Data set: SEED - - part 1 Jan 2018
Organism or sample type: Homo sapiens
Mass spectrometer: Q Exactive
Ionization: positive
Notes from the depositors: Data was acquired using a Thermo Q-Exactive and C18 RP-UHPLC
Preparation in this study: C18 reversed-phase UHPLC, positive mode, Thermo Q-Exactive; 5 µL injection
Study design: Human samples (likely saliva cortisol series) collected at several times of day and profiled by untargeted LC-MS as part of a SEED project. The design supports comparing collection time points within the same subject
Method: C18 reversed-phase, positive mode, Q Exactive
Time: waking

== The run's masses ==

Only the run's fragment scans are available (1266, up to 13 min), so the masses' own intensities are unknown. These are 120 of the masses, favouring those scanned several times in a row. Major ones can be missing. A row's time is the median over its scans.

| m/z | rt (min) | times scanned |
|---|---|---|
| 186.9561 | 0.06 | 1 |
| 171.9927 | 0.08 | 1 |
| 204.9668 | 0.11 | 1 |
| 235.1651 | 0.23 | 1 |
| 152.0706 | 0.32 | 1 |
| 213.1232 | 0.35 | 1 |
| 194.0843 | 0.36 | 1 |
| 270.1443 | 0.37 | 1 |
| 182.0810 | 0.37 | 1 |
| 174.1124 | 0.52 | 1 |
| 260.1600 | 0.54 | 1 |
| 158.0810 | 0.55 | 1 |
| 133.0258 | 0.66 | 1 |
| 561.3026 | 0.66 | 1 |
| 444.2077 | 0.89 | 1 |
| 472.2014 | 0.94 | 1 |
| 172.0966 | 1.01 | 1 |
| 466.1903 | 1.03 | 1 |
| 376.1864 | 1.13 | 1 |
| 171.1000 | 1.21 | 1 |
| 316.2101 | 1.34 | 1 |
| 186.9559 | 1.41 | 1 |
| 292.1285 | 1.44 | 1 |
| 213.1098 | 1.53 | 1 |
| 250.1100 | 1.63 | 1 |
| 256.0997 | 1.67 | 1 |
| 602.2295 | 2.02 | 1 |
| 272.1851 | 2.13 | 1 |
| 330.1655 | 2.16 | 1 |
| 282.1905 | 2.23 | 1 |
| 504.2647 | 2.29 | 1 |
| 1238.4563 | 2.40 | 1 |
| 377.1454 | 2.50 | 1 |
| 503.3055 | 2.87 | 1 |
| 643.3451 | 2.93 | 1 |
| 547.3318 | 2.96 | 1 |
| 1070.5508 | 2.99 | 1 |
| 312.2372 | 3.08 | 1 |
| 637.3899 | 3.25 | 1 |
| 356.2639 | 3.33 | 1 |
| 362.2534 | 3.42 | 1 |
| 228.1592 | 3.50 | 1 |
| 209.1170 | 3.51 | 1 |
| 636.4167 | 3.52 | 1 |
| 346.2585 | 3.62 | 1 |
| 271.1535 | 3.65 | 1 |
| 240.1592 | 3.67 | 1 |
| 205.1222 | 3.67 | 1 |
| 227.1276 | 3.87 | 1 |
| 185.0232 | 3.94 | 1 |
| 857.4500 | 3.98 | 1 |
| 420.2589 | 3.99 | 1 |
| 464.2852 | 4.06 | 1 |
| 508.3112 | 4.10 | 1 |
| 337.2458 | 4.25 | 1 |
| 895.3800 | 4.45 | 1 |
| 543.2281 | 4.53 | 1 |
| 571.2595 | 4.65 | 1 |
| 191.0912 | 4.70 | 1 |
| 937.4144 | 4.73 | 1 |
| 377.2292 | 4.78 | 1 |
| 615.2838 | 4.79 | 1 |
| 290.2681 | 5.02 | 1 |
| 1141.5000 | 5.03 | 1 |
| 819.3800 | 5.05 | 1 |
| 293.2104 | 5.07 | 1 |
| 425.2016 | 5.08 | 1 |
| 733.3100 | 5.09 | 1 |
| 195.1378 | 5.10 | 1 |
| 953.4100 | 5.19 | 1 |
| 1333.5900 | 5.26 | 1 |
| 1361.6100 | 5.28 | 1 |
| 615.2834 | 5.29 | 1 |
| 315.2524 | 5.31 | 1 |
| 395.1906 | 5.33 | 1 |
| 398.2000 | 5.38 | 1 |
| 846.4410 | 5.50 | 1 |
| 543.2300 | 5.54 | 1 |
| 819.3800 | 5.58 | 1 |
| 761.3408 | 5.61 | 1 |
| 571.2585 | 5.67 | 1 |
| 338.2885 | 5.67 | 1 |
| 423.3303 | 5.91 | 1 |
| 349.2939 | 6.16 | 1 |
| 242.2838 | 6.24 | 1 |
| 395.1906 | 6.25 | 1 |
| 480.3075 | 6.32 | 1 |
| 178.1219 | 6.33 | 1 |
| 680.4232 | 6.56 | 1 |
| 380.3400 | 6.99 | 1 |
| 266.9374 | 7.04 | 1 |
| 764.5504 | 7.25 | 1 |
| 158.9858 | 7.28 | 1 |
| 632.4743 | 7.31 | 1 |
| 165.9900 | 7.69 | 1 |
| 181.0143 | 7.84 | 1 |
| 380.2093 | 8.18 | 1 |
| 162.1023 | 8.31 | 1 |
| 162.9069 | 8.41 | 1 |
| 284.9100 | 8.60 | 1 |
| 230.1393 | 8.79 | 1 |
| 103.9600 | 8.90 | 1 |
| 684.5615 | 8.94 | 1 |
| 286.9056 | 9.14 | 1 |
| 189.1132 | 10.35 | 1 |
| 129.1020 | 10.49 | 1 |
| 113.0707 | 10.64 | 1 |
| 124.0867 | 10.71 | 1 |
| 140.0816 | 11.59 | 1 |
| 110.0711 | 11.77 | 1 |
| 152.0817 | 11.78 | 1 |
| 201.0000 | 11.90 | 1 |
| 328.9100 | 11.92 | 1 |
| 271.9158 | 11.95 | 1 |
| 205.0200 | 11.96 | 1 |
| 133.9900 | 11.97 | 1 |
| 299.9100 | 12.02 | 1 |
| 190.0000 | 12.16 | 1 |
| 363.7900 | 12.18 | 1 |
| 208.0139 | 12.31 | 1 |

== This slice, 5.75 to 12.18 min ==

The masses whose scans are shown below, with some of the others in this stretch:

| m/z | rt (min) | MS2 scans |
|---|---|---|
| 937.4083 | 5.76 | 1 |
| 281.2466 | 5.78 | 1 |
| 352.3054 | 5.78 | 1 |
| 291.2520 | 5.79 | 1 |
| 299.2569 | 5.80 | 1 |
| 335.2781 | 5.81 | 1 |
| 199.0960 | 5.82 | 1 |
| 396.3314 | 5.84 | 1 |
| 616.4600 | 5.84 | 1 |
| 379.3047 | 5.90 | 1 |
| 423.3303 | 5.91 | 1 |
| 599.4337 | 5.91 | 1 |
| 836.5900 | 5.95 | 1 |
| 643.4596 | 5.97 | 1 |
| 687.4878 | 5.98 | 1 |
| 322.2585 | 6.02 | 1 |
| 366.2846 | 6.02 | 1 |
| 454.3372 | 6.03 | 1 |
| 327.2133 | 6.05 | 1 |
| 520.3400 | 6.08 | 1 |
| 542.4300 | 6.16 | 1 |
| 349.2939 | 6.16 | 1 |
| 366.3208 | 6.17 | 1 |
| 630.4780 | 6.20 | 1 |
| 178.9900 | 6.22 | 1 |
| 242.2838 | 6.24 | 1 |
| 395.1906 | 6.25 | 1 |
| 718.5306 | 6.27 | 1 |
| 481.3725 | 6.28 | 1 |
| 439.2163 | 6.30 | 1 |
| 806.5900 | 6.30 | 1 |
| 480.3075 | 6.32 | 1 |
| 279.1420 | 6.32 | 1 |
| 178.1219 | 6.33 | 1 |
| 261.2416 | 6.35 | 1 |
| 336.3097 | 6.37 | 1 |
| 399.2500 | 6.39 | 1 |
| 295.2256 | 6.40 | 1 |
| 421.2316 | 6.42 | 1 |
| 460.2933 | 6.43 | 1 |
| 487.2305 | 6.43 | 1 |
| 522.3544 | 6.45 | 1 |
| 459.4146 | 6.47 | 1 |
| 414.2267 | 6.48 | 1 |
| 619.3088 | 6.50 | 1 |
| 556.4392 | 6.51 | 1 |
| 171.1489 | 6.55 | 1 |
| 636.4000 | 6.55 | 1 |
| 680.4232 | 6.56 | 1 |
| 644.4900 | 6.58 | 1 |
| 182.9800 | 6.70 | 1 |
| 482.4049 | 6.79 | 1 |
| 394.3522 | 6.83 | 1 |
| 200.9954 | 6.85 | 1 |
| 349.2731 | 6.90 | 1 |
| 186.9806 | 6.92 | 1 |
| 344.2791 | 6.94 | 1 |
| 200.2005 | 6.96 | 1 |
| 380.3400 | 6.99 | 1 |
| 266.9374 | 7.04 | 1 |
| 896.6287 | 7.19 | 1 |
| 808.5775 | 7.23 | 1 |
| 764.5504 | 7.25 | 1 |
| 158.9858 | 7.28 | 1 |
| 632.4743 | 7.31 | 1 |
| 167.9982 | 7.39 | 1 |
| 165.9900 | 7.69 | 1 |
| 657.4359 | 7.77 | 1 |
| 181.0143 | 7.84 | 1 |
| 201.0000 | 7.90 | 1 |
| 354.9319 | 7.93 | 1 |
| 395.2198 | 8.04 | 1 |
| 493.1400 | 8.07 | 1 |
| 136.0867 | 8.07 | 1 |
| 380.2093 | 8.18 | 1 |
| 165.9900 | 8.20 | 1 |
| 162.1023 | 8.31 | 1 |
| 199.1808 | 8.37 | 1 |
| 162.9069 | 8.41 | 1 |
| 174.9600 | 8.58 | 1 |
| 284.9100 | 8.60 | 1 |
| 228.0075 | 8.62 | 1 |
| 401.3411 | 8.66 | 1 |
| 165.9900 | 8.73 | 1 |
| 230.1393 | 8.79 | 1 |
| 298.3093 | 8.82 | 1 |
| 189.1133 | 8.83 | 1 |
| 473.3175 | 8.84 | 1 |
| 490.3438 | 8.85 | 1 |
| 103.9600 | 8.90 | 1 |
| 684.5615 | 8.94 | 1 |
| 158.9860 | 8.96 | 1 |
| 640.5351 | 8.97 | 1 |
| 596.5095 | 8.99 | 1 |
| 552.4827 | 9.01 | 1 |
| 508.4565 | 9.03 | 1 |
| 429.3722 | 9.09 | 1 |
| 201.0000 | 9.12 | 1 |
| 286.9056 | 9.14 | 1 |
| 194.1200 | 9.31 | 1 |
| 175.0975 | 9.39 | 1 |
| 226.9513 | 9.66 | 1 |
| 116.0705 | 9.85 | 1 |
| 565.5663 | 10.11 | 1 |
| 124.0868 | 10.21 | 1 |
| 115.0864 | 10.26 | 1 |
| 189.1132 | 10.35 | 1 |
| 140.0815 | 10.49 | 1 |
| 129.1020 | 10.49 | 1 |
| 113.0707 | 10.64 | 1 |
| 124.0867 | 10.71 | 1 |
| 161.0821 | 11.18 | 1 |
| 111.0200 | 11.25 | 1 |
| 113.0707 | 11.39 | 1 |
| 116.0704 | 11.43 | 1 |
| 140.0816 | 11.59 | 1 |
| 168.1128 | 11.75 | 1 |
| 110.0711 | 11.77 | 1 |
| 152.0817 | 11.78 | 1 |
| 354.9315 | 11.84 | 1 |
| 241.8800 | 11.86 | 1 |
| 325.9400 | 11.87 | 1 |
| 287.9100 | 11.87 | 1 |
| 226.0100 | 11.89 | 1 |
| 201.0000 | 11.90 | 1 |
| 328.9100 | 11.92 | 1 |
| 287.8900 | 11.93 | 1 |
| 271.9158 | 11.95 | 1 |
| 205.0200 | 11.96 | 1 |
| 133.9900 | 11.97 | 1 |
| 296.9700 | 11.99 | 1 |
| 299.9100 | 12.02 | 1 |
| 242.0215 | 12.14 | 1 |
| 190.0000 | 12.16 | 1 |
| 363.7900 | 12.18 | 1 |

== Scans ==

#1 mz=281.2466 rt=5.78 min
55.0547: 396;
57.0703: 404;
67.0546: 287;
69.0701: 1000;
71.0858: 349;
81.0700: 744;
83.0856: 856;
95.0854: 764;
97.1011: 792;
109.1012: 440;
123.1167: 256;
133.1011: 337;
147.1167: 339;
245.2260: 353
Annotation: Composition C18H33O2+; not identified further.
Peak assignments: 55.0547 C4H7+; 57.0703 C4H9+; 67.0546 C5H7+; 69.0701 C5H9+; 71.0858 C5H11+; 81.0700 C6H9+; 83.0856 C6H11+; 95.0854 C7H11+; 97.1011 C7H13+; 109.1012 C8H13+; 123.1167 C9H15+; 133.1011 C10H13+; 147.1167 C11H15+; 245.2260 C18H29+ (2 H2O lost)

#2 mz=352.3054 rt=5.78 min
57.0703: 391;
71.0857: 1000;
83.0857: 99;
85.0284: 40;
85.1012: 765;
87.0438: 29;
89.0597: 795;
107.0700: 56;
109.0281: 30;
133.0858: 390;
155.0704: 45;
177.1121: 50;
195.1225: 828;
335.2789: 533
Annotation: Tentatively 2-[2-[2-(2-decoxyethoxy)ethoxy]ethoxy]ethanol, CCCCCCCCCCOCCOCCOCCOCCO or a related isomer (C18H38O5, [M+NH4]+). Likely class: Organooxygen compounds.
Peak assignments: 57.0703 C4H9+; 71.0857 C5H11+; 83.0857 C6H11+; 85.0284 C4H5O2+; 85.1012 C6H13+; 107.0700 C4H11O3+; 195.1225 C8H19O5+; 335.2789 C18H39O5+ (NH3 lost)

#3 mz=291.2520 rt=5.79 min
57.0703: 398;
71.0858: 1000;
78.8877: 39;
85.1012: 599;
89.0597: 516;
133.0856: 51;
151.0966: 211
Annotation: Composition C16H35O4+; not identified further. Likely class: Organooxygen compounds.
Peak assignments: 57.0703 C4H9+; 71.0858 C5H11+; 85.1012 C6H13+; 151.0966 C6H15O4+

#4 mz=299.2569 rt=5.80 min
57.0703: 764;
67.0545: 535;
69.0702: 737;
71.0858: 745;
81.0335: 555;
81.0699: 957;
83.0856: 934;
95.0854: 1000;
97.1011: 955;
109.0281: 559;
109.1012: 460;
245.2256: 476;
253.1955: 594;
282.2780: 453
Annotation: Composition C18H35O3+; not identified further.
Peak assignments: 57.0703 C4H9+; 67.0545 C5H7+; 69.0702 C5H9+; 71.0858 C5H11+; 81.0335 C5H5O+; 81.0699 C6H9+; 83.0856 C6H11+; 95.0854 C7H11+; 97.1011 C7H13+; 109.1012 C8H13+; 245.2256 C18H29+ (3 H2O lost)

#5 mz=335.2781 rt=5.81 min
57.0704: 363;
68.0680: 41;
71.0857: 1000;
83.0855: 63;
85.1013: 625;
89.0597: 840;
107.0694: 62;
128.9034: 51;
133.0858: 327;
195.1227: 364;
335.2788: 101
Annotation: Elutes with scan 2, and the two masses fit one molecule, C18H38O5, as [M+NH4]+ there and [M+H]+ here. That would make the ion C18H39O5+.
Peak assignments: 57.0704 C4H9+; 71.0857 C5H11+; 83.0855 C6H11+; 85.1013 C6H13+; 107.0694 C4H11O3+; 195.1227 C8H19O5+; 335.2788 C18H39O5+ precursor

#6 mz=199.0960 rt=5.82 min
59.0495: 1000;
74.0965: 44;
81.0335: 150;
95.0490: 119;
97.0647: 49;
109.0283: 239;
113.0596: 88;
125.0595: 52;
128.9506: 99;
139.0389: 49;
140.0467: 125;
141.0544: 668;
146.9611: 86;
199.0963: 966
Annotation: Composition C10H15O4+; not identified further.
Peak assignments: 59.0495 C3H7O+; 81.0335 C5H5O+; 95.0490 C6H7O+; 97.0647 C6H9O+; 109.0283 C6H5O2+ (C4H10O2 lost); 113.0596 C6H9O2+ (C4H6O2 lost); 125.0595 C7H9O2+ (C3H6O2 lost); 139.0389 C7H7O3+ (C3H8O lost); 140.0467 C7H8O3+•; 141.0544 C7H9O3+ (C3H6O lost); 199.0963 C10H15O4+ precursor

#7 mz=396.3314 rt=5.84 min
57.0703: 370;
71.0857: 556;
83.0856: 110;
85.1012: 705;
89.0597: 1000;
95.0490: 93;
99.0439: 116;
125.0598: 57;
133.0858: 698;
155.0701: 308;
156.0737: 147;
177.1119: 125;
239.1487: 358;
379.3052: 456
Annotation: Tentatively 2-[2-[2-[2-(2-decoxyethoxy)ethoxy]ethoxy]ethoxy]ethanol, CCCCCCCCCCOCCOCCOCCOCCOCCO or a related isomer (C20H42O6, [M+NH4]+). Likely class: Organooxygen compounds.
Peak assignments: 57.0703 C4H9+; 71.0857 C5H11+; 83.0856 C6H11+; 85.1012 C6H13+; 89.0597 C4H9O2+; 95.0490 C6H7O+; 99.0439 C5H7O2+; 125.0598 C7H9O2+; 133.0858 C6H13O3+; 155.0701 C8H11O3+; 177.1119 C8H17O4+; 239.1487 C10H23O6+; 379.3052 C20H43O6+ (NH3 lost)

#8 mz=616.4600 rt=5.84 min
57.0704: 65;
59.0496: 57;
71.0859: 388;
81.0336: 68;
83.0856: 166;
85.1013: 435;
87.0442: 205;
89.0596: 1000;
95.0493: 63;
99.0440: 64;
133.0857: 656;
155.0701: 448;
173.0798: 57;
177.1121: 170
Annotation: Likely formula C30H62O11 ([M+NH4]+, ion C30H66NO11+). Likely class: Organooxygen compounds.
Chance of each structure for C30H62O11 [M+NH4]+: CCCCCCCCCCOCCOCCOCCOCCOCCOCCOCCOCCOCCOCCO, p=0.46; none of these, p=0.54
Peak assignments: 57.0704 C4H9+; 59.0496 C3H7O+; 71.0859 C5H11+; 81.0336 C5H5O+; 83.0856 C6H11+; 85.1013 C6H13+; 87.0442 C4H7O2+; 89.0596 C4H9O2+; 95.0493 C6H7O+; 99.0440 C5H7O2+; 133.0857 C6H13O3+; 155.0701 C8H11O3+; 173.0798 C8H13O4+; 177.1121 C8H17O4+

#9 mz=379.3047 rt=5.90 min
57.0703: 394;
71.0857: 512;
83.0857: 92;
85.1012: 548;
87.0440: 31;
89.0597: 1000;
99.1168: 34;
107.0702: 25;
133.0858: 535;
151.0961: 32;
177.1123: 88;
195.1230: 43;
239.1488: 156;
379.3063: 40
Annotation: Appears at about the same time as scan 7, and the two masses fit one molecule, C20H42O6, as [M+NH4]+ there and [M+H]+ here. The ion is then C20H43O6+.
Peak assignments: 57.0703 C4H9+; 71.0857 C5H11+; 83.0857 C6H11+; 85.1012 C6H13+; 89.0597 C4H9O2+; 133.0858 C6H13O3+; 177.1123 C8H17O4+; 195.1230 C8H19O5+; 239.1488 C10H23O6+; 379.3063 C20H43O6+ precursor

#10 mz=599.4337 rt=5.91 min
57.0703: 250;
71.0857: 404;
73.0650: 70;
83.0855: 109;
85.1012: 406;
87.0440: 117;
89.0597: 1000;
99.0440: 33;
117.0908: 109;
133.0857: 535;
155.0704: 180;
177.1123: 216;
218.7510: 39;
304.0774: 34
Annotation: Elutes with scan 8, and the two masses fit one molecule, C30H62O11, as [M+NH4]+ there and [M+H]+ here. Tentatively CCCCCCCCCCOCCOCCOCCOCCOCCOCCOCCOCCOCCOCCO or a related isomer (C30H62O11, [M+H]+). Likely class: Organooxygen compounds.
Peak assignments: 57.0703 C4H9+; 71.0857 C5H11+; 73.0650 C4H9O+; 83.0855 C6H11+; 85.1012 C6H13+; 87.0440 C4H7O2+; 89.0597 C4H9O2+; 117.0908 C6H13O2+; 133.0857 C6H13O3+; 155.0704 C8H11O3+; 177.1123 C8H17O4+

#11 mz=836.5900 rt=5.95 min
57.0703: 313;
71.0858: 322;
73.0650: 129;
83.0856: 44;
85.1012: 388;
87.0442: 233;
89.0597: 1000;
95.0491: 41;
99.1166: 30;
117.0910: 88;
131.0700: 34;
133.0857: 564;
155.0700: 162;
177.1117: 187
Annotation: Likely formula C40H82O16 ([M+NH4]+, ion C40H86NO16+). Likely class: Organooxygen compounds.
Chance of each structure for C40H82O16 [M+NH4]+: CCCCCCCCCCOCCOCCOCCOCCOCCOCCOCCOCCOCCOCCOCCOCCOCCOCCOCCO, p=0.48; none of these, p=0.52
Peak assignments: 57.0703 C4H9+; 71.0858 C5H11+; 73.0650 C4H9O+; 83.0856 C6H11+; 85.1012 C6H13+; 87.0442 C4H7O2+; 89.0597 C4H9O2+; 95.0491 C6H7O+; 117.0910 C6H13O2+; 133.0857 C6H13O3+; 155.0700 C8H11O3+; 177.1117 C8H17O4+

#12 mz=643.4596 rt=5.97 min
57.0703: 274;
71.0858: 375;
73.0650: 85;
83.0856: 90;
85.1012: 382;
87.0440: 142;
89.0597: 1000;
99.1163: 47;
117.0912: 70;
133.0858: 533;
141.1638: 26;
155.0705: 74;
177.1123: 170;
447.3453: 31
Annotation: Likely formula C32H66O12 ([M+H]+, ion C32H67O12+). Likely class: Organooxygen compounds.
Chance of each structure for C32H66O12 [M+H]+: CCCCCCCCCCOCCOCCOCCOCCOCCOCCOCCOCCOCCOCCOCCO, p=0.49; none of these, p=0.51
Peak assignments: 57.0703 C4H9+; 71.0858 C5H11+; 73.0650 C4H9O+; 83.0856 C6H11+; 85.1012 C6H13+; 87.0440 C4H7O2+; 89.0597 C4H9O2+; 99.1163 C7H15+; 117.0912 C6H13O2+; 133.0858 C6H13O3+; 155.0705 C8H11O3+; 177.1123 C8H17O4+

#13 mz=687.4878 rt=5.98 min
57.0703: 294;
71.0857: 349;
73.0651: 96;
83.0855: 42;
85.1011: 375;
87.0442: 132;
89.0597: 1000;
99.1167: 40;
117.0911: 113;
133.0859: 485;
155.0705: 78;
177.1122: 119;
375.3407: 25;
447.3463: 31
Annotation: Likely formula C34H70O13 ([M+H]+, ion C34H71O13+). Likely class: Organooxygen compounds.
Chance of each structure for C34H70O13 [M+H]+: CCCCCCCCCCOCCOCCOCCOCCOCCOCCOCCOCCOCCOCCOCCOCCO, p=0.48; none of these, p=0.52
Peak assignments: 57.0703 C4H9+; 71.0857 C5H11+; 73.0651 C4H9O+; 83.0855 C6H11+; 85.1011 C6H13+; 87.0442 C4H7O2+; 89.0597 C4H9O2+; 99.1167 C7H15+; 117.0911 C6H13O2+; 133.0859 C6H13O3+; 155.0705 C8H11O3+; 177.1122 C8H17O4+

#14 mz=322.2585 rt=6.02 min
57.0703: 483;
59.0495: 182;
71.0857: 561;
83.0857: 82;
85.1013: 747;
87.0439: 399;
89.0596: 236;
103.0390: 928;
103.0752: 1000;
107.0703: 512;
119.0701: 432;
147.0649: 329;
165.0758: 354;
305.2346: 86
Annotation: Likely formula C16H32O5 ([M+NH4]+, ion C16H36NO5+).
Chance of each structure for C16H32O5 [M+NH4]+: 2-[2-(2-decoxyethoxy)ethoxy]acetic acid, CCCCCCCCCCOCCOCCOCC(=O)O (in silico), p=0.13; none of these, p=0.87
Peak assignments: 57.0703 C4H9+; 59.0495 C3H7O+; 71.0857 C5H11+; 83.0857 C6H11+; 85.1013 C6H13+; 87.0439 C4H7O2+; 89.0596 C4H9O2+; 103.0390 C4H7O3+; 103.0752 C5H11O2+; 107.0703 C4H11O3+; 119.0701 C5H11O3+; 147.0649 C6H11O4+; 165.0758 C6H13O5+

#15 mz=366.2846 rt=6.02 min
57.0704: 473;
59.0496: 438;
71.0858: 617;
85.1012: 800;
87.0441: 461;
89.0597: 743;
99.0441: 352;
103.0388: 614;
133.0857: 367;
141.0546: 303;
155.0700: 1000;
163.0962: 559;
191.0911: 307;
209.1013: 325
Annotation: Likely formula C18H36O6 ([M+NH4]+, ion C18H40NO6+).
Peak assignments: 57.0704 C4H9+; 59.0496 C3H7O+; 71.0858 C5H11+; 85.1012 C6H13+; 87.0441 C4H7O2+; 89.0597 C4H9O2+; 99.0441 C5H7O2+; 103.0388 C4H7O3+; 133.0857 C6H13O3+; 141.0546 C7H9O3+; 155.0700 C8H11O3+; 163.0962 C7H15O4+; 191.0911 C8H15O5+; 209.1013 C8H17O6+

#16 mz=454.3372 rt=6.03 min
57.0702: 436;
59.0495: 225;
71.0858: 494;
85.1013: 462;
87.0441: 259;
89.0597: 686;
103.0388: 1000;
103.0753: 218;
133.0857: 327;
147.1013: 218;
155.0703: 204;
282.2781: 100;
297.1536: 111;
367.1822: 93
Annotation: Likely formula C22H44O8 ([M+NH4]+, ion C22H48NO8+). Likely class: Carboxylic acids and derivatives.
Chance of each structure for C22H44O8 [M+NH4]+: CCCCCCCCCCOCCOCCOCCOCCOCCOCC(=O)O, p=0.24; none of these, p=0.76
Peak assignments: 57.0702 C4H9+; 59.0495 C3H7O+; 71.0858 C5H11+; 85.1013 C6H13+; 87.0441 C4H7O2+; 89.0597 C4H9O2+; 103.0388 C4H7O3+; 103.0753 C5H11O2+; 133.0857 C6H13O3+; 147.1013 C7H15O3+; 155.0703 C8H11O3+; 297.1536 C12H25O8+

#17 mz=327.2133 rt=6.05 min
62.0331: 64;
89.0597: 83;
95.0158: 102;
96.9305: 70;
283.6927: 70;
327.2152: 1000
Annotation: Appears at about the same time as scan 14, and together they fit one molecule, C16H32O5, as [M+NH4]+ there and [M+Na]+ here. So this ion is probably C16H32NaO5+.

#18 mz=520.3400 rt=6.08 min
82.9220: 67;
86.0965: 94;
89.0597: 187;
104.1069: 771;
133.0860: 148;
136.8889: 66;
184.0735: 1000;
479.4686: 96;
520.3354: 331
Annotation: [M+H]+ of LPC 18:2, C26H50NO7P (rule-based lipid annotation).
Peak assignments: 86.0965 C5H12N+; 104.1069 C5H14NO+; 184.0735 C5H15NO4P+; 520.3354 C26H51NO7P+ precursor

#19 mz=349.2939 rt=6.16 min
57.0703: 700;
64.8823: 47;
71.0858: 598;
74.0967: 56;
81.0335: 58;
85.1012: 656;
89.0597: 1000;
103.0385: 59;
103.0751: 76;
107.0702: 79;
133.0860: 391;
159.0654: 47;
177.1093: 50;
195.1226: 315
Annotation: Composition C19H41O5+; not identified further. Likely class: Organooxygen compounds.
Peak assignments: 57.0703 C4H9+; 71.0858 C5H11+; 81.0335 C5H5O+; 85.1012 C6H13+; 103.0385 C4H7O3+; 103.0751 C5H11O2+; 107.0702 C4H11O3+; 195.1226 C8H19O5+

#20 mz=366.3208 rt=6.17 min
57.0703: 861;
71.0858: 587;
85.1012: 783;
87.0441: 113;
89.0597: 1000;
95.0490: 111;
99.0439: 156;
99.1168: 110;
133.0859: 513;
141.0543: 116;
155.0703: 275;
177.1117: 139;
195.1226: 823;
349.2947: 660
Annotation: Tentatively 2-[2-[2-(2-undecoxyethoxy)ethoxy]ethoxy]ethanol, CCCCCCCCCCCOCCOCCOCCOCCO or a related isomer (C19H40O5, [M+NH4]+).
Chance of each structure for C19H40O5 [M+NH4]+: 2-[2-[2-(2-undecoxyethoxy)ethoxy]ethoxy]ethanol, CCCCCCCCCCCOCCOCCOCCOCCO, p=0.27; 2-[2-[2-[2-(3-methyldecoxy)ethoxy]ethoxy]ethoxy]ethanol, CCCCCCCC(C)CCOCCOCCOCCOCCO, p=0.06; 2-[2-[2-[2-(8-methyldecoxy)ethoxy]ethoxy]ethoxy]ethanol, CCC(C)CCCCCCCOCCOCCOCCOCCO, p=0.05; none of these, p=0.62
Peak assignments: 57.0703 C4H9+; 71.0858 C5H11+; 85.1012 C6H13+; 87.0441 C4H7O2+; 95.0490 C6H7O+; 99.0439 C5H7O2+; 99.1168 C7H15+; 195.1226 C8H19O5+; 349.2947 C19H41O5+ (NH3 lost)

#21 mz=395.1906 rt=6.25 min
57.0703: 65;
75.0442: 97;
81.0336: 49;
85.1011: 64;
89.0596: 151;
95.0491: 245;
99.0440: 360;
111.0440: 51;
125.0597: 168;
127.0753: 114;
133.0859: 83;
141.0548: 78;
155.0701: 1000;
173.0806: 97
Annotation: Likely formula C17H30O10 ([M+H]+, ion C17H31O10+).
Chance of each structure for C17H30O10 [M+H]+: COCC1OC(OC2C3COC(O3)C(OC)C2OC)C(OC)C(OC)C1O (in silico), p=0.10; COCC1OC(OC2C3COC(O3)C(O)C2OC)C(OC)C(OC)C1OC (in silico), p=0.03; COCC1OC(OC2C=C(OC)C(O)OC2CO)C(OC)C(OC)C1OC, p=0.03; COCC1OC(OC2C3COC(O3)C(OC)C2OC)C(O)C(OC)C1OC (in silico), p=0.03; none of these, p=0.81
Peak assignments: 57.0703 C4H9+; 75.0442 C3H7O2+; 81.0336 C5H5O+; 85.1011 C6H13+; 89.0596 C4H9O2+; 95.0491 C6H7O+; 99.0440 C5H7O2+; 111.0440 C6H7O2+; 125.0597 C7H9O2+; 127.0753 C7H11O2+; 133.0859 C6H13O3+; 141.0548 C7H9O3+; 155.0701 C8H11O3+; 173.0806 C8H13O4+

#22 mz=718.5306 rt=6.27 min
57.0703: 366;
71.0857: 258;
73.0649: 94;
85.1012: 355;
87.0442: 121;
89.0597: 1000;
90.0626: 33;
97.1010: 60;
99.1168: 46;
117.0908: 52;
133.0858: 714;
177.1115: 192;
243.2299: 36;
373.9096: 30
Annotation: Likely formula C35H72O13 ([M+NH4]+, ion C35H76NO13+). Likely class: Organooxygen compounds.
Chance of each structure for C35H72O13 [M+NH4]+: CCCCCCCCCCCOCCOCCOCCOCCOCCOCCOCCOCCOCCOCCOCCOCCO, p=0.48; none of these, p=0.52
Peak assignments: 57.0703 C4H9+; 71.0857 C5H11+; 73.0649 C4H9O+; 85.1012 C6H13+; 87.0442 C4H7O2+; 89.0597 C4H9O2+; 97.1010 C7H13+; 99.1168 C7H15+; 117.0908 C6H13O2+; 133.0858 C6H13O3+; 177.1115 C8H17O4+

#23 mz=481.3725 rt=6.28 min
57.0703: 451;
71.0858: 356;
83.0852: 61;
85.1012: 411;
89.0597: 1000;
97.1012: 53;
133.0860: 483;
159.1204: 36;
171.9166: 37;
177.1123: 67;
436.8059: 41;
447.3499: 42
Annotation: Likely formula C25H52O8 ([M+H]+, ion C25H53O8+). Likely class: Organooxygen compounds.
Peak assignments: 57.0703 C4H9+; 71.0858 C5H11+; 83.0852 C6H11+; 85.1012 C6H13+; 89.0597 C4H9O2+; 97.1012 C7H13+; 133.0860 C6H13O3+; 177.1123 C8H17O4+

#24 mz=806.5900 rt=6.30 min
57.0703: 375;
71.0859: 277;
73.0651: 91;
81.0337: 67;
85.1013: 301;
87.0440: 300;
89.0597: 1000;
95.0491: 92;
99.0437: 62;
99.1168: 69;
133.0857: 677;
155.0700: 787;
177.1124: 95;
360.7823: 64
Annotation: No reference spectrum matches. Formula: undetermined. Fragments with one fitting formula: 99.1168 C7H15+, 95.0491 C6H7O+, 89.0597 C4H9O2+, 87.0440 C4H7O2+, 85.1013 C6H13+, 81.0337 C5H5O+, 73.0651 C4H9O+, 71.0859 C5H11+, 57.0703 C4H9+.

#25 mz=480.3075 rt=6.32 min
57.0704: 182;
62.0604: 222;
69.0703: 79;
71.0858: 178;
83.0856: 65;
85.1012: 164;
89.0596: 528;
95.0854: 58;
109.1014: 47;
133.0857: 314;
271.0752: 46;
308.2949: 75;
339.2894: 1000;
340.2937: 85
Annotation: [M+H]+ of LPE 18:1, C23H46NO7P (rule-based lipid annotation).
Peak assignments: 57.0704 C4H9+; 62.0604 C2H8NO+; 69.0703 C5H9+; 71.0858 C5H11+; 83.0856 C6H11+; 85.1012 C6H13+; 89.0596 C4H9O2+; 95.0854 C7H11+; 109.1014 C8H13+; 133.0857 C6H13O3+; 308.2949 C20H38NO+; 339.2894 C21H39O3+

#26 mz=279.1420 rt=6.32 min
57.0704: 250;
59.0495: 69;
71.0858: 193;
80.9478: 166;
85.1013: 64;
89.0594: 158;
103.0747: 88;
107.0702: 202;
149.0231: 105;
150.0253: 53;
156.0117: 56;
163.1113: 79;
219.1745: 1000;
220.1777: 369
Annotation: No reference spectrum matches. Formula: undetermined. Fragments with one fitting formula: 107.0702 C4H11O3+, 89.0594 C4H9O2+, 85.1013 C6H13+, 71.0858 C5H11+, 59.0495 C3H7O+, 57.0704 C4H9+.

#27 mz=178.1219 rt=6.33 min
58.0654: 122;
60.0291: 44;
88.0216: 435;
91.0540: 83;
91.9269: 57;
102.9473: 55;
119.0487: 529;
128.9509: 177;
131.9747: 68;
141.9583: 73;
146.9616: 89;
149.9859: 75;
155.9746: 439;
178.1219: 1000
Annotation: Composition C11H16NO+; not identified further.

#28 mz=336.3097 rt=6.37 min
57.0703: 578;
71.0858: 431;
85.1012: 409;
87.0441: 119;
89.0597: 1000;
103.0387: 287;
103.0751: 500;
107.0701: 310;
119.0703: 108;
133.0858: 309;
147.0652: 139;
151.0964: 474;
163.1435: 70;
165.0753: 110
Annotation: Likely Triethylene Glycol Monododecyl Ether, CCCCCCCCCCCCOCCOCCOCCO or a close isomer (C18H38O4, [M+NH4]+). Likely class: Organooxygen compounds.
Peak assignments: 57.0703 C4H9+; 71.0858 C5H11+; 85.1012 C6H13+; 87.0441 C4H7O2+; 103.0387 C4H7O3+; 103.0751 C5H11O2+; 107.0701 C4H11O3+; 119.0703 C5H11O3+; 151.0964 C6H15O4+

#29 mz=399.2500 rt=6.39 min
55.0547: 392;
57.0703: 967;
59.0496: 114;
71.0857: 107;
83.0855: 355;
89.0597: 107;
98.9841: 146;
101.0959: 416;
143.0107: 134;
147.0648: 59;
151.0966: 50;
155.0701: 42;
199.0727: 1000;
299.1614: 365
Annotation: Tri(butoxyethyl)phosphate, CCCCOCCOP(=O)(OCCOCCCC)OCCOCCCC; C18H39O7P, [M+H]+. No standard was run. Likely class: Organic phosphoric acids and derivatives.
Chance of each structure for C18H39O7P [M+H]+: Tri(butoxyethyl)phosphate, CCCCOCCOP(=O)(OCCOCCCC)OCCOCCCC, p=0.96; none of these, p=0.04
Peak assignments: 55.0547 C4H7+; 57.0703 C4H9+; 59.0496 C3H7O+; 71.0857 C5H11+; 83.0855 C6H11+; 89.0597 C4H9O2+; 98.9841 H4O4P+; 101.0959 C6H13O+; 143.0107 C2H8O5P+; 147.0648 C6H11O4+; 151.0966 C6H15O4+; 155.0701 C8H11O3+; 199.0727 C6H16O5P+; 299.1614 C12H28O6P+

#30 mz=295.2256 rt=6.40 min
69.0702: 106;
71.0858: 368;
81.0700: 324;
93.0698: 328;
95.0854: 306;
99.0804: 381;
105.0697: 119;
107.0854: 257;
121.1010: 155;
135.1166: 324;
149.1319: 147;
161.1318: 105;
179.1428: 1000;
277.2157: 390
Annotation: C18H30O3, seen as [M+H]+: FA 18:3;O. (fatty acid).
Peak assignments: 69.0702 C5H9+; 71.0858 C5H11+; 81.0700 C6H9+; 93.0698 C7H9+; 95.0854 C7H11+; 99.0804 C6H11O+; 105.0697 C8H9+; 107.0854 C8H11+; 121.1010 C9H13+; 135.1166 C10H15+; 149.1319 C11H17+; 161.1318 C12H17+; 179.1428 C12H19O+; 277.2157 C18H29O2+ (H2O lost)

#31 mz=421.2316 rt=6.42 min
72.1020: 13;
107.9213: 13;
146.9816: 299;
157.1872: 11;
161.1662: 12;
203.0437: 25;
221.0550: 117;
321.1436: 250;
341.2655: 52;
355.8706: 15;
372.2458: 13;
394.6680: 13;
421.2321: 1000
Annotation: Appears at about the same time as scan 29, and the two masses fit one molecule, C18H39O7P, as [M+H]+ there and [M+Na]+ here. The ion is then C18H39NaO7P+.
Chance of each structure for C18H39O7P [M+Na]+: Tri(butoxyethyl)phosphate, CCCCOCCOP(=O)(OCCOCCCC)OCCOCCCC, p=0.17; none of these, p=0.83
Peak assignments: 146.9816 C2H5NaO4P+; 203.0437 C6H13NaO4P+; 221.0550 C6H15NaO5P+; 321.1436 C12H27NaO6P+; 341.2655 C18H38NaO4+ (HPO3 lost); 421.2321 C18H39NaO7P+ precursor

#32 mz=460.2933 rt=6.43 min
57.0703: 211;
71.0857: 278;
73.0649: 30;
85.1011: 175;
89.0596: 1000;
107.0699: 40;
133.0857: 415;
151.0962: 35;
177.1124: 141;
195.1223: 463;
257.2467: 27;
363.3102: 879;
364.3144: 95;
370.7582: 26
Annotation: Likely CCCCCCCCCCCCOCCOCCOCCOCCOS(=O)(=O)O or a close isomer (C20H42O8S, [M+NH4]+). Likely class: Organic sulfuric acids and derivatives.
Peak assignments: 57.0703 C4H9+; 71.0857 C5H11+; 85.1011 C6H13+; 89.0596 C4H9O2+; 107.0699 C4H11O3+; 133.0857 C6H13O3+; 177.1124 C8H17O4+; 195.1223 C8H19O5+; 363.3102 C20H43O5+ (H3NO3S lost)

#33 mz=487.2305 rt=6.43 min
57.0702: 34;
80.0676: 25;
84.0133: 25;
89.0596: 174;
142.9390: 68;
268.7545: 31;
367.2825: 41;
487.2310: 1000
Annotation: Appears at about the same time as scan 32, and together they fit one molecule, C20H42O8S, as [M+NH4]+ there and [M+2Na-H]+ here. Going by this scan only: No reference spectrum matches. Formula: undetermined. Fragments with one fitting formula: 89.0596 C4H9O2+, 57.0702 C4H9+.

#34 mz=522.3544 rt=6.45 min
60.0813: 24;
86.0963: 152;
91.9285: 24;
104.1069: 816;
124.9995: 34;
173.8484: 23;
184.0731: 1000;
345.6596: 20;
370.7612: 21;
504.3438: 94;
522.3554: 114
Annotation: LPC 18:1, C26H52NO7P, [M+H]+; lysophosphatidylcholine by its class-specific fragments. Double-bond position and branching are not determined.
Peak assignments: 86.0963 C5H12N+; 104.1069 C5H14NO+; 184.0731 C5H15NO4P+; 504.3438 C26H51NO6P+ (H2O lost); 522.3554 C26H53NO7P+ precursor

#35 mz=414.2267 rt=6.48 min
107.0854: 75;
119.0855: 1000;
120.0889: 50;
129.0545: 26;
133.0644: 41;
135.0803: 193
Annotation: Composition C24H32NO5+; not identified further.
Peak assignments: 107.0854 C8H11+; 119.0855 C9H11+; 133.0644 C9H9O+; 135.0803 C9H11O+

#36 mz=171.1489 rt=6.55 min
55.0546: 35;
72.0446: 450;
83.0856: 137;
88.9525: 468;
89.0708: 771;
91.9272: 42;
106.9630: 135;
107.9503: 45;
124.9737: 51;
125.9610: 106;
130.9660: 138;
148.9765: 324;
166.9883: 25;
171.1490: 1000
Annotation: Composition C9H19N2O+; not identified further.
Chance of each structure for C9H18N2O [M+H]+: 3-Cyclohexyl-1,1-dimethylurea, CN(C)C(=O)NC1CCCCC1, p=0.37; none of these, p=0.63
Peak assignments: 55.0546 C4H7+; 72.0446 C3H6NO+ (C6H13N lost); 83.0856 C6H11+ (C3H8N2O lost); 89.0708 C3H9N2O+ (C6H10 lost); 171.1490 C9H19N2O+ precursor

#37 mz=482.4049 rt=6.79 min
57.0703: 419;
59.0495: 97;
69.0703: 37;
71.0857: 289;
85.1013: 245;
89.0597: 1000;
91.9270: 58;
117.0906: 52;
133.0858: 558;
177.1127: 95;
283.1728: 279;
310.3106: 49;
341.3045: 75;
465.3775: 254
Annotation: Likely formula C25H52O7 ([M+NH4]+, ion C25H56NO7+). Likely class: Organooxygen compounds.
Peak assignments: 57.0703 C4H9+; 59.0495 C3H7O+; 71.0857 C5H11+; 85.1013 C6H13+; 117.0906 C6H13O2+; 465.3775 C25H53O7+ (NH3 lost)

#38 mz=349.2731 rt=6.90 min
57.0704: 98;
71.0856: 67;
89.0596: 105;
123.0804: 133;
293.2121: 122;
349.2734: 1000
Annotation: Composition C22H37O3+; not identified further.
Peak assignments: 57.0704 C4H9+; 71.0856 C5H11+; 123.0804 C8H11O+; 293.2121 C18H29O3+ (C4H8 lost); 349.2734 C22H37O3+ precursor

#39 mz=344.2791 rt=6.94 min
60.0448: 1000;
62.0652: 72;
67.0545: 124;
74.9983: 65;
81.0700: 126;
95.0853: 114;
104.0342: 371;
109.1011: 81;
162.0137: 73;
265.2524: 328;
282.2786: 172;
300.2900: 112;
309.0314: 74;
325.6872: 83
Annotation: Tentative composition C19H38NO4+.
Peak assignments: 60.0448 C2H6NO+; 67.0545 C5H7+; 81.0700 C6H9+; 95.0853 C7H11+; 104.0342 C3H6NO3+; 109.1011 C8H13+; 265.2524 C18H33O+ (CH5NO3 lost); 282.2786 C18H36NO+ (CH2O3 lost); 300.2900 C18H38NO2+ (CO2 lost)

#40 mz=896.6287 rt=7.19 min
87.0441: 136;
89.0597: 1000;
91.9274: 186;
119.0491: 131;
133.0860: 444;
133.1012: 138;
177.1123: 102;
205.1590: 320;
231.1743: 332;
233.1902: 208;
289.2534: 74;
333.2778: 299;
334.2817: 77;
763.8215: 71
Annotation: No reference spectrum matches. Formula: undetermined. Fragments with one fitting formula: 133.1012 C10H13+, 133.0860 C6H13O3+, 89.0597 C4H9O2+, 87.0441 C4H7O2+.

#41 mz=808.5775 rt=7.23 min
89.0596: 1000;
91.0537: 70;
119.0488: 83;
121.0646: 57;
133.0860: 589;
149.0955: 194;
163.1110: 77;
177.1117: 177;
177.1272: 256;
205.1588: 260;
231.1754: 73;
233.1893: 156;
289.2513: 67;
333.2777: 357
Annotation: Tentative composition C42H82NO13+.
Chance of each structure for C42H78O13 [M+NH4]+: CC(C)CCCCC(CC(C)C)c1ccc(OCCOCCOCCOCCOCCOCCOCCOCCOCCOCCOCCOCCO)cc1, p=0.13; none of these, p=0.87
Peak assignments: 89.0596 C4H9O2+; 91.0537 C7H7+; 119.0488 C8H7O+; 121.0646 C8H9O+; 133.0860 C6H13O3+; 149.0955 C10H13O+; 163.1110 C11H15O+; 177.1117 C8H17O4+; 177.1272 C12H17O+; 205.1588 C14H21O+; 233.1893 C16H25O+; 289.2513 C20H33O+; 333.2777 C22H37O2+

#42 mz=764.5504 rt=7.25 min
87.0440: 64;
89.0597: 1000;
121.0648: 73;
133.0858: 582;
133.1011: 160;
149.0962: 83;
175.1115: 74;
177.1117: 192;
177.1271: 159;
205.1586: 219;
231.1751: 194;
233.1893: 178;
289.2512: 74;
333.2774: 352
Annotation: Likely formula C40H74O12 ([M+NH4]+, ion C40H78NO12+). Likely class: Benzene and substituted derivatives.
Peak assignments: 87.0440 C4H7O2+; 89.0597 C4H9O2+; 121.0648 C8H9O+; 133.0858 C6H13O3+; 133.1011 C10H13+; 149.0962 C10H13O+; 175.1115 C12H15O+; 177.1117 C8H17O4+; 177.1271 C12H17O+; 205.1586 C14H21O+; 231.1751 C16H23O+; 233.1893 C16H25O+; 289.2512 C20H33O+; 333.2774 C22H37O2+

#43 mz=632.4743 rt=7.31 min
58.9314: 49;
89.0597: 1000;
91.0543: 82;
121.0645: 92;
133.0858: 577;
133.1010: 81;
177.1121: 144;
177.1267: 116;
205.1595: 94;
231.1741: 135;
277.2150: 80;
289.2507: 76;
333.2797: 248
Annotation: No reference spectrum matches. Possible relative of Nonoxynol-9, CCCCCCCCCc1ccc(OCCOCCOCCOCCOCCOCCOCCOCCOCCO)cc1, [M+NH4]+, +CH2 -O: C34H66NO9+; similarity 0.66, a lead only. Formula candidates: C34H66NO9+, score 0.21. Fragments with one fitting formula: 133.1010 C10H13+, 133.0858 C6H13O3+, 91.0543 C7H7+, 89.0597 C4H9O2+.

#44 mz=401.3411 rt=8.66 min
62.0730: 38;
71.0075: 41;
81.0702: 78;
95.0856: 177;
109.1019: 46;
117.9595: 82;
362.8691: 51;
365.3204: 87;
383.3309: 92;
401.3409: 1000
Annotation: Likely formula C27H44O2 ([M+H]+, ion C27H45O2+).
Peak assignments: 81.0702 C6H9+; 95.0856 C7H11+; 109.1019 C8H13+; 365.3204 C27H41+ (2 H2O lost); 383.3309 C27H43O+ (H2O lost); 401.3409 C27H45O2+ precursor

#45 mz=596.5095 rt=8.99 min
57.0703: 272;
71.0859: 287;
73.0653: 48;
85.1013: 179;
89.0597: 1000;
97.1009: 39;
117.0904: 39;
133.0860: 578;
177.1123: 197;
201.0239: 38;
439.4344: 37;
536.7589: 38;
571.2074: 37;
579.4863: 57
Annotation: Likely formula C32H66O8 ([M+NH4]+, ion C32H70NO8+). Likely class: Organooxygen compounds.
Chance of each structure for C32H66O8 [M+NH4]+: CCCCCCCCCCCCCCCCCCOCCOCCOCCOCCOCCOCCOCCO, p=0.51; none of these, p=0.49
Peak assignments: 57.0703 C4H9+; 71.0859 C5H11+; 73.0653 C4H9O+; 85.1013 C6H13+

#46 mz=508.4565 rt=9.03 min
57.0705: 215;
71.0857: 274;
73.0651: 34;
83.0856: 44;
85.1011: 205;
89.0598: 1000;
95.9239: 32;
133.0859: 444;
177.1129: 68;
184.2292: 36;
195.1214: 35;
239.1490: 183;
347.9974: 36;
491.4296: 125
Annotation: Likely formula C28H58O6 ([M+NH4]+, ion C28H62NO6+).
Chance of each structure for C28H58O6 [M+NH4]+: 2-[2-[2-[2-(2-octadecoxyethoxy)ethoxy]ethoxy]ethoxy]ethanol, CCCCCCCCCCCCCCCCCCOCCOCCOCCOCCOCCO, p=0.49; none of these, p=0.51
Peak assignments: 57.0705 C4H9+; 71.0857 C5H11+; 83.0856 C6H11+; 85.1011 C6H13+; 239.1490 C10H23O6+; 491.4296 C28H59O6+ (NH3 lost)

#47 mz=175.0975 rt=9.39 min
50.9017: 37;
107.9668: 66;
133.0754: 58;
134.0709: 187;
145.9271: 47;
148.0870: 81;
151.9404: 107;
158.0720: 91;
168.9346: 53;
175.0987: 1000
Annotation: Composition C9H11N4+; not identified further.
Peak assignments: 133.0754 C8H9N2+ (CH2N2 lost); 134.0709 C7H8N3+ (C2H3N lost); 148.0870 C8H10N3+ (HCN lost); 158.0720 C9H8N3+ (NH3 lost); 175.0987 C9H11N4+ precursor

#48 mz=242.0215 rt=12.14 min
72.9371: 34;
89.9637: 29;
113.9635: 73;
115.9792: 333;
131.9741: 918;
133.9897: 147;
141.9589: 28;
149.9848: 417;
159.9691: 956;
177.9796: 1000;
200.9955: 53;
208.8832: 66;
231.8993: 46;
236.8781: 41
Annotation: Reads as inorganic or metal-containing ion.

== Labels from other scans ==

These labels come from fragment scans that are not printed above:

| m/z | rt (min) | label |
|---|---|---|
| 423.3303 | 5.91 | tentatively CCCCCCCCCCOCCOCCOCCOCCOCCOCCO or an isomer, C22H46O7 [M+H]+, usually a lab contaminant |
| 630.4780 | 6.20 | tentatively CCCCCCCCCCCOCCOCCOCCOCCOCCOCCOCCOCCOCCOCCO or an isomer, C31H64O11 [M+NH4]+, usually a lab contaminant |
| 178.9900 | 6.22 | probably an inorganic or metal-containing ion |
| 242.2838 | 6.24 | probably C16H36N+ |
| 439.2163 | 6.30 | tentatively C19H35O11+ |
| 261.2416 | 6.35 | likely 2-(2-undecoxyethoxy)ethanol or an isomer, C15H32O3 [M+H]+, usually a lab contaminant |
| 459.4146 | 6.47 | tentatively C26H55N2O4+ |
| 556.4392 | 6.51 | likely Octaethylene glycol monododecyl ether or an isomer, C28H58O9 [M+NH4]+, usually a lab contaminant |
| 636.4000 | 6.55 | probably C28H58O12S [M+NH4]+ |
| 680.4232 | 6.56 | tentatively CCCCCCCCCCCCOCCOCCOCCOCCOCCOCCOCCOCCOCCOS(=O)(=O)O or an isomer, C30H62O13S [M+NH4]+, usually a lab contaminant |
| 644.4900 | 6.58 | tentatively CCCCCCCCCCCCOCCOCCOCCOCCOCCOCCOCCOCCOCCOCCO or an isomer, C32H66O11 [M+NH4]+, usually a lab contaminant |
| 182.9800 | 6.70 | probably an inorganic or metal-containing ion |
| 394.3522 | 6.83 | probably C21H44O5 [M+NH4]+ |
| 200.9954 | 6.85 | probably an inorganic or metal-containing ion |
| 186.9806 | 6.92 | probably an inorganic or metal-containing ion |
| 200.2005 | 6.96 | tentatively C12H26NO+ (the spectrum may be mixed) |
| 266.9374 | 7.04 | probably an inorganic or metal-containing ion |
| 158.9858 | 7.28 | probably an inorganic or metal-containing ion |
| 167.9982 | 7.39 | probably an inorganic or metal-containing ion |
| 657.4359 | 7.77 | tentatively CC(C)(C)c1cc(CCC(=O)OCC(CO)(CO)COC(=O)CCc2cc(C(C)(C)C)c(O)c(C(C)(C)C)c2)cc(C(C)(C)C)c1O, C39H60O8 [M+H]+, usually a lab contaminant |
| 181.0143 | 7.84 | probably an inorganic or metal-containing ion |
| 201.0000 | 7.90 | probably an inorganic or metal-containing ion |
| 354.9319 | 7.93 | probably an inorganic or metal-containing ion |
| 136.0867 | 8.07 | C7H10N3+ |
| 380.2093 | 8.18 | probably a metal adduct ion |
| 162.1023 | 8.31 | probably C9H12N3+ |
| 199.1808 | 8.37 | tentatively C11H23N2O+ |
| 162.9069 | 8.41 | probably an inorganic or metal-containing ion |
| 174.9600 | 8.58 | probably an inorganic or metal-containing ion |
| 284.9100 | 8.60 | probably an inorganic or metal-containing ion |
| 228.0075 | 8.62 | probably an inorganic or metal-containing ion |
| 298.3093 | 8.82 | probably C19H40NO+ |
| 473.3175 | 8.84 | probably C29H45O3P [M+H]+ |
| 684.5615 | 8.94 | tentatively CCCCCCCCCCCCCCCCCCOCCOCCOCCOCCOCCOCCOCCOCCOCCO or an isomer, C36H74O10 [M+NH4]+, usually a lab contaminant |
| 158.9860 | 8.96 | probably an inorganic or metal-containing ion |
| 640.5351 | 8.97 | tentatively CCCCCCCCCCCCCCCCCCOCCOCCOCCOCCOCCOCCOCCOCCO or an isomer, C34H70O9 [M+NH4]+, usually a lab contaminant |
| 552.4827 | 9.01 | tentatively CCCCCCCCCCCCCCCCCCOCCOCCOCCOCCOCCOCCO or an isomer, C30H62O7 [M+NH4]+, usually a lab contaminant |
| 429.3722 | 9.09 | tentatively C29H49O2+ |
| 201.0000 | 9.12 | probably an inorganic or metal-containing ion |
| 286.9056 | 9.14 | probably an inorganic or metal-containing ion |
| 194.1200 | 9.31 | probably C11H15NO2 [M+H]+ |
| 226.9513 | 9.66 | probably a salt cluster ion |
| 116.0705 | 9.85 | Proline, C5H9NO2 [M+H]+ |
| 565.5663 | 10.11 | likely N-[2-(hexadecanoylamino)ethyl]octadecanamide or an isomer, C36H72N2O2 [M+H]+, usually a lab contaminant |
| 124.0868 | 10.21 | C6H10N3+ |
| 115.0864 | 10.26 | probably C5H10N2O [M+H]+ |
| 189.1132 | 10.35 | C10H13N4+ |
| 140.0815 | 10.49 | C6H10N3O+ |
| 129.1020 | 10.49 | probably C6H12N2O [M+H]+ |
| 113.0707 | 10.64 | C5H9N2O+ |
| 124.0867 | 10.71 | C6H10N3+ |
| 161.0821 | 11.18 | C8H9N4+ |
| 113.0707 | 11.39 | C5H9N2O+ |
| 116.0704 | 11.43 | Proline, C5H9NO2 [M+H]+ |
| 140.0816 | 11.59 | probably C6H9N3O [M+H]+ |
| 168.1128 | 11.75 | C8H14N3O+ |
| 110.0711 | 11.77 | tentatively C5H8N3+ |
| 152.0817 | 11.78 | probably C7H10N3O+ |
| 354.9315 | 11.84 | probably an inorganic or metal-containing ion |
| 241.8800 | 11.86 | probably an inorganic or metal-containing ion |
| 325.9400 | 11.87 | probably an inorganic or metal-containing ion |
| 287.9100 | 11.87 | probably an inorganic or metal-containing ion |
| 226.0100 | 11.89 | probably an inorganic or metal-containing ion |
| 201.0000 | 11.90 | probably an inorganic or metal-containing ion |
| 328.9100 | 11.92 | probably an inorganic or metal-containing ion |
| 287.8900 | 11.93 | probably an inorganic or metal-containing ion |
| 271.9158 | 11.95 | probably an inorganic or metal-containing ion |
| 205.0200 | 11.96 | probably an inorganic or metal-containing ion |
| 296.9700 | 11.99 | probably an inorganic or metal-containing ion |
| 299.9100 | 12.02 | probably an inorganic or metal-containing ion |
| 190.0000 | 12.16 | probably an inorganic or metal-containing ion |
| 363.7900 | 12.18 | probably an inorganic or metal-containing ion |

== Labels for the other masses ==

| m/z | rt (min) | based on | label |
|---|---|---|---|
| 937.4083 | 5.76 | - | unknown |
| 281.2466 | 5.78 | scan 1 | C18H33O2+ |
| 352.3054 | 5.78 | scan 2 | tentatively 2-[2-[2-(2-decoxyethoxy)ethoxy]ethoxy]ethanol or an isomer, C18H38O5 [M+NH4]+, usually a lab contaminant |
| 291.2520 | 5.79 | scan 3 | C16H35O4+, in a PEG-type series, so probably a contaminant |
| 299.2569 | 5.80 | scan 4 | C18H35O3+ |
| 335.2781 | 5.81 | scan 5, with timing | probably [M+H]+ of the molecule that gives 352.3054 (C18H38O5), usually a lab contaminant |
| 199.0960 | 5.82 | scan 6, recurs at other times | C10H15O4+ (perhaps background, or a peak's tail) |
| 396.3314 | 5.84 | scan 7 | tentatively 2-[2-[2-[2-(2-decoxyethoxy)ethoxy]ethoxy]ethoxy]ethanol or an isomer, C20H42O6 [M+NH4]+, usually a lab contaminant |
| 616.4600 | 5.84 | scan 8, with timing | probably [M+NH4]+ of the molecule that gives 599.4337 (tentatively CCCCCCCCCCOCCOCCOCCOCCOCCOCCOCCOCCOCCOCCO or an isomer), usually a lab contaminant |
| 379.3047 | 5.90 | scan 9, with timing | probably [M+H]+ of the molecule that gives 396.3314 (C20H42O6), usually a lab contaminant |
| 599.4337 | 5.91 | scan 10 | tentatively CCCCCCCCCCOCCOCCOCCOCCOCCOCCOCCOCCOCCOCCO or an isomer, C30H62O11 [M+H]+, usually a lab contaminant |
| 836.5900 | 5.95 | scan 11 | probably C40H82O16 [M+NH4]+ |
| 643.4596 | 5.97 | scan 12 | probably C32H66O12 [M+H]+ |
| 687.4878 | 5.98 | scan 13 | probably C34H70O13 [M+H]+ |
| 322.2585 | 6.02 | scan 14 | probably C16H32O5 [M+NH4]+ |
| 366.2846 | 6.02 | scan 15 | probably C18H36O6 [M+NH4]+ |
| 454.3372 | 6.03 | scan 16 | probably C22H44O8 [M+NH4]+ |
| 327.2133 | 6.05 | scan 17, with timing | probably [M+Na]+ of the molecule that gives 322.2585 (C16H32O5) |
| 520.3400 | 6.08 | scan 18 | LPC 18:2, C26H50NO7P [M+H]+ |
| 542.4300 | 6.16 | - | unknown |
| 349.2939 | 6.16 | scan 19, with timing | probably [M+H]+ of the molecule that gives 366.3208 (C19H40O5), usually a lab contaminant |
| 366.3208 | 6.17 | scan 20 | tentatively 2-[2-[2-(2-undecoxyethoxy)ethoxy]ethoxy]ethanol or an isomer, C19H40O5 [M+NH4]+, usually a lab contaminant |
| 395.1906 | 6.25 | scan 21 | probably C17H30O10 [M+H]+ |
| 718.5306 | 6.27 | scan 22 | probably C35H72O13 [M+NH4]+ |
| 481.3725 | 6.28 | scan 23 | probably C25H52O8 [M+H]+, in a PEG-type series, so probably a contaminant |
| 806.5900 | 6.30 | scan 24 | unknown |
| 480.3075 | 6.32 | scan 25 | LPE 18:1, C23H46NO7P [M+H]+ |
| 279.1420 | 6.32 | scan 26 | unknown |
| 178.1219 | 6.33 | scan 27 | probably C11H16NO+ |
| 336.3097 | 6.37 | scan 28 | likely Triethylene Glycol Monododecyl Ether or an isomer, C18H38O4 [M+NH4]+, usually a lab contaminant |
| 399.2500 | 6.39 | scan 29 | Tri(butoxyethyl)phosphate, C18H39O7P [M+H]+, usually a lab contaminant |
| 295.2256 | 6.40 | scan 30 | putatively FA 18:3;O, C18H30O3 [M+H]+ |
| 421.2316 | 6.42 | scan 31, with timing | probably [M+Na]+ of the molecule that gives 399.2500 (Tri(butoxyethyl)phosphate), usually a lab contaminant |
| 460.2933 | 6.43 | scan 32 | likely CCCCCCCCCCCCOCCOCCOCCOCCOS(=O)(=O)O or an isomer, C20H42O8S [M+NH4]+, usually a lab contaminant |
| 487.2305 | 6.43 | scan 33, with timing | probably [M+2Na-H]+ of the molecule that gives 460.2933 (likely CCCCCCCCCCCCOCCOCCOCCOCCOS(=O)(=O)O or an isomer), usually a lab contaminant |
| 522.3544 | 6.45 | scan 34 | LPC 18:1, C26H52NO7P [M+H]+ |
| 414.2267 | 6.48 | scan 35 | C24H32NO5+ |
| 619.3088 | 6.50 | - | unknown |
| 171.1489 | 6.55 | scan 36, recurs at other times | C9H19N2O+ (perhaps background, or a peak's tail) |
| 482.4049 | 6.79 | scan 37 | probably C25H52O7 [M+NH4]+ |
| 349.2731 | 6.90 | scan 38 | C22H37O3+ |
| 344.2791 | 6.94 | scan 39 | tentatively C19H38NO4+ |
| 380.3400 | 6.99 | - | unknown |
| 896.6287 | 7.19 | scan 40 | unknown |
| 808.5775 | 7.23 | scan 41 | tentatively C42H82NO13+ |
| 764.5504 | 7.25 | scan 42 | probably C40H74O12 [M+NH4]+ |
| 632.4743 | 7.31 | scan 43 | unknown |
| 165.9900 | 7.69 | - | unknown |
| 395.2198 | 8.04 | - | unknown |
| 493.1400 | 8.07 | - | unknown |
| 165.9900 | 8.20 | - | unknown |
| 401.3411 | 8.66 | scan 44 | probably C27H44O2 [M+H]+ |
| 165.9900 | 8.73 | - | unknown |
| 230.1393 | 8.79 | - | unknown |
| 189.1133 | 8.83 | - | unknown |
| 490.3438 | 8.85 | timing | probably [M+NH4]+ of the molecule that gives 473.3175 (C29H45O3P) |
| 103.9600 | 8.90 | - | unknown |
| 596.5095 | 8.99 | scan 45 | probably C32H66O8 [M+NH4]+, in a PEG-type series, so probably a contaminant |
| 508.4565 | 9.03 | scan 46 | probably C28H58O6 [M+NH4]+, in a PEG-type series, so probably a contaminant |
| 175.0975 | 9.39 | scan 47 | C9H11N4+ |
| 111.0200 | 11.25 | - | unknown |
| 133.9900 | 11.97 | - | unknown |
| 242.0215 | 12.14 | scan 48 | probably an inorganic or metal-containing ion |

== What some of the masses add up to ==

- At 5.78 min, 2 masses probably come from one molecule, tentatively 2-[2-[2-(2-decoxyethoxy)ethoxy]ethoxy]ethanol or an isomer (C18H38O5), usually a lab contaminant: 352.3054 [M+NH4]+ and 335.2781 [M+H]+.
- At 5.84 min, 2 masses probably come from one molecule, tentatively 2-[2-[2-[2-(2-decoxyethoxy)ethoxy]ethoxy]ethoxy]ethanol or an isomer (C20H42O6), usually a lab contaminant: 396.3314 [M+NH4]+ and 379.3047 [M+H]+.
- At 5.91 min, 2 masses probably come from one molecule, tentatively CCCCCCCCCCOCCOCCOCCOCCOCCOCCOCCOCCOCCOCCO or an isomer (C30H62O11), usually a lab contaminant: 599.4337 [M+H]+ and 616.4600 [M+NH4]+.
- At 6.02 min, 2 masses probably come from one molecule, C16H32O5: 322.2585 [M+NH4]+ and 327.2133 [M+Na]+.
- At 6.17 min, 2 masses probably come from one molecule, tentatively 2-[2-[2-(2-undecoxyethoxy)ethoxy]ethoxy]ethanol or an isomer (C19H40O5), usually a lab contaminant: 366.3208 [M+NH4]+ and 349.2939 [M+H]+.
- At 6.39 min, 2 masses probably come from one molecule, Tri(butoxyethyl)phosphate (C18H39O7P), usually a lab contaminant: 399.2500 [M+H]+ and 421.2316 [M+Na]+.
- At 6.43 min, 2 masses probably come from one molecule, likely CCCCCCCCCCCCOCCOCCOCCOCCOS(=O)(=O)O or an isomer (C20H42O8S), usually a lab contaminant: 460.2933 [M+NH4]+ and 487.2305 [M+2Na-H]+.
- At 8.84 min, 2 masses probably come from one molecule, C29H45O3P: 473.3175 [M+H]+ and 490.3438 [M+NH4]+.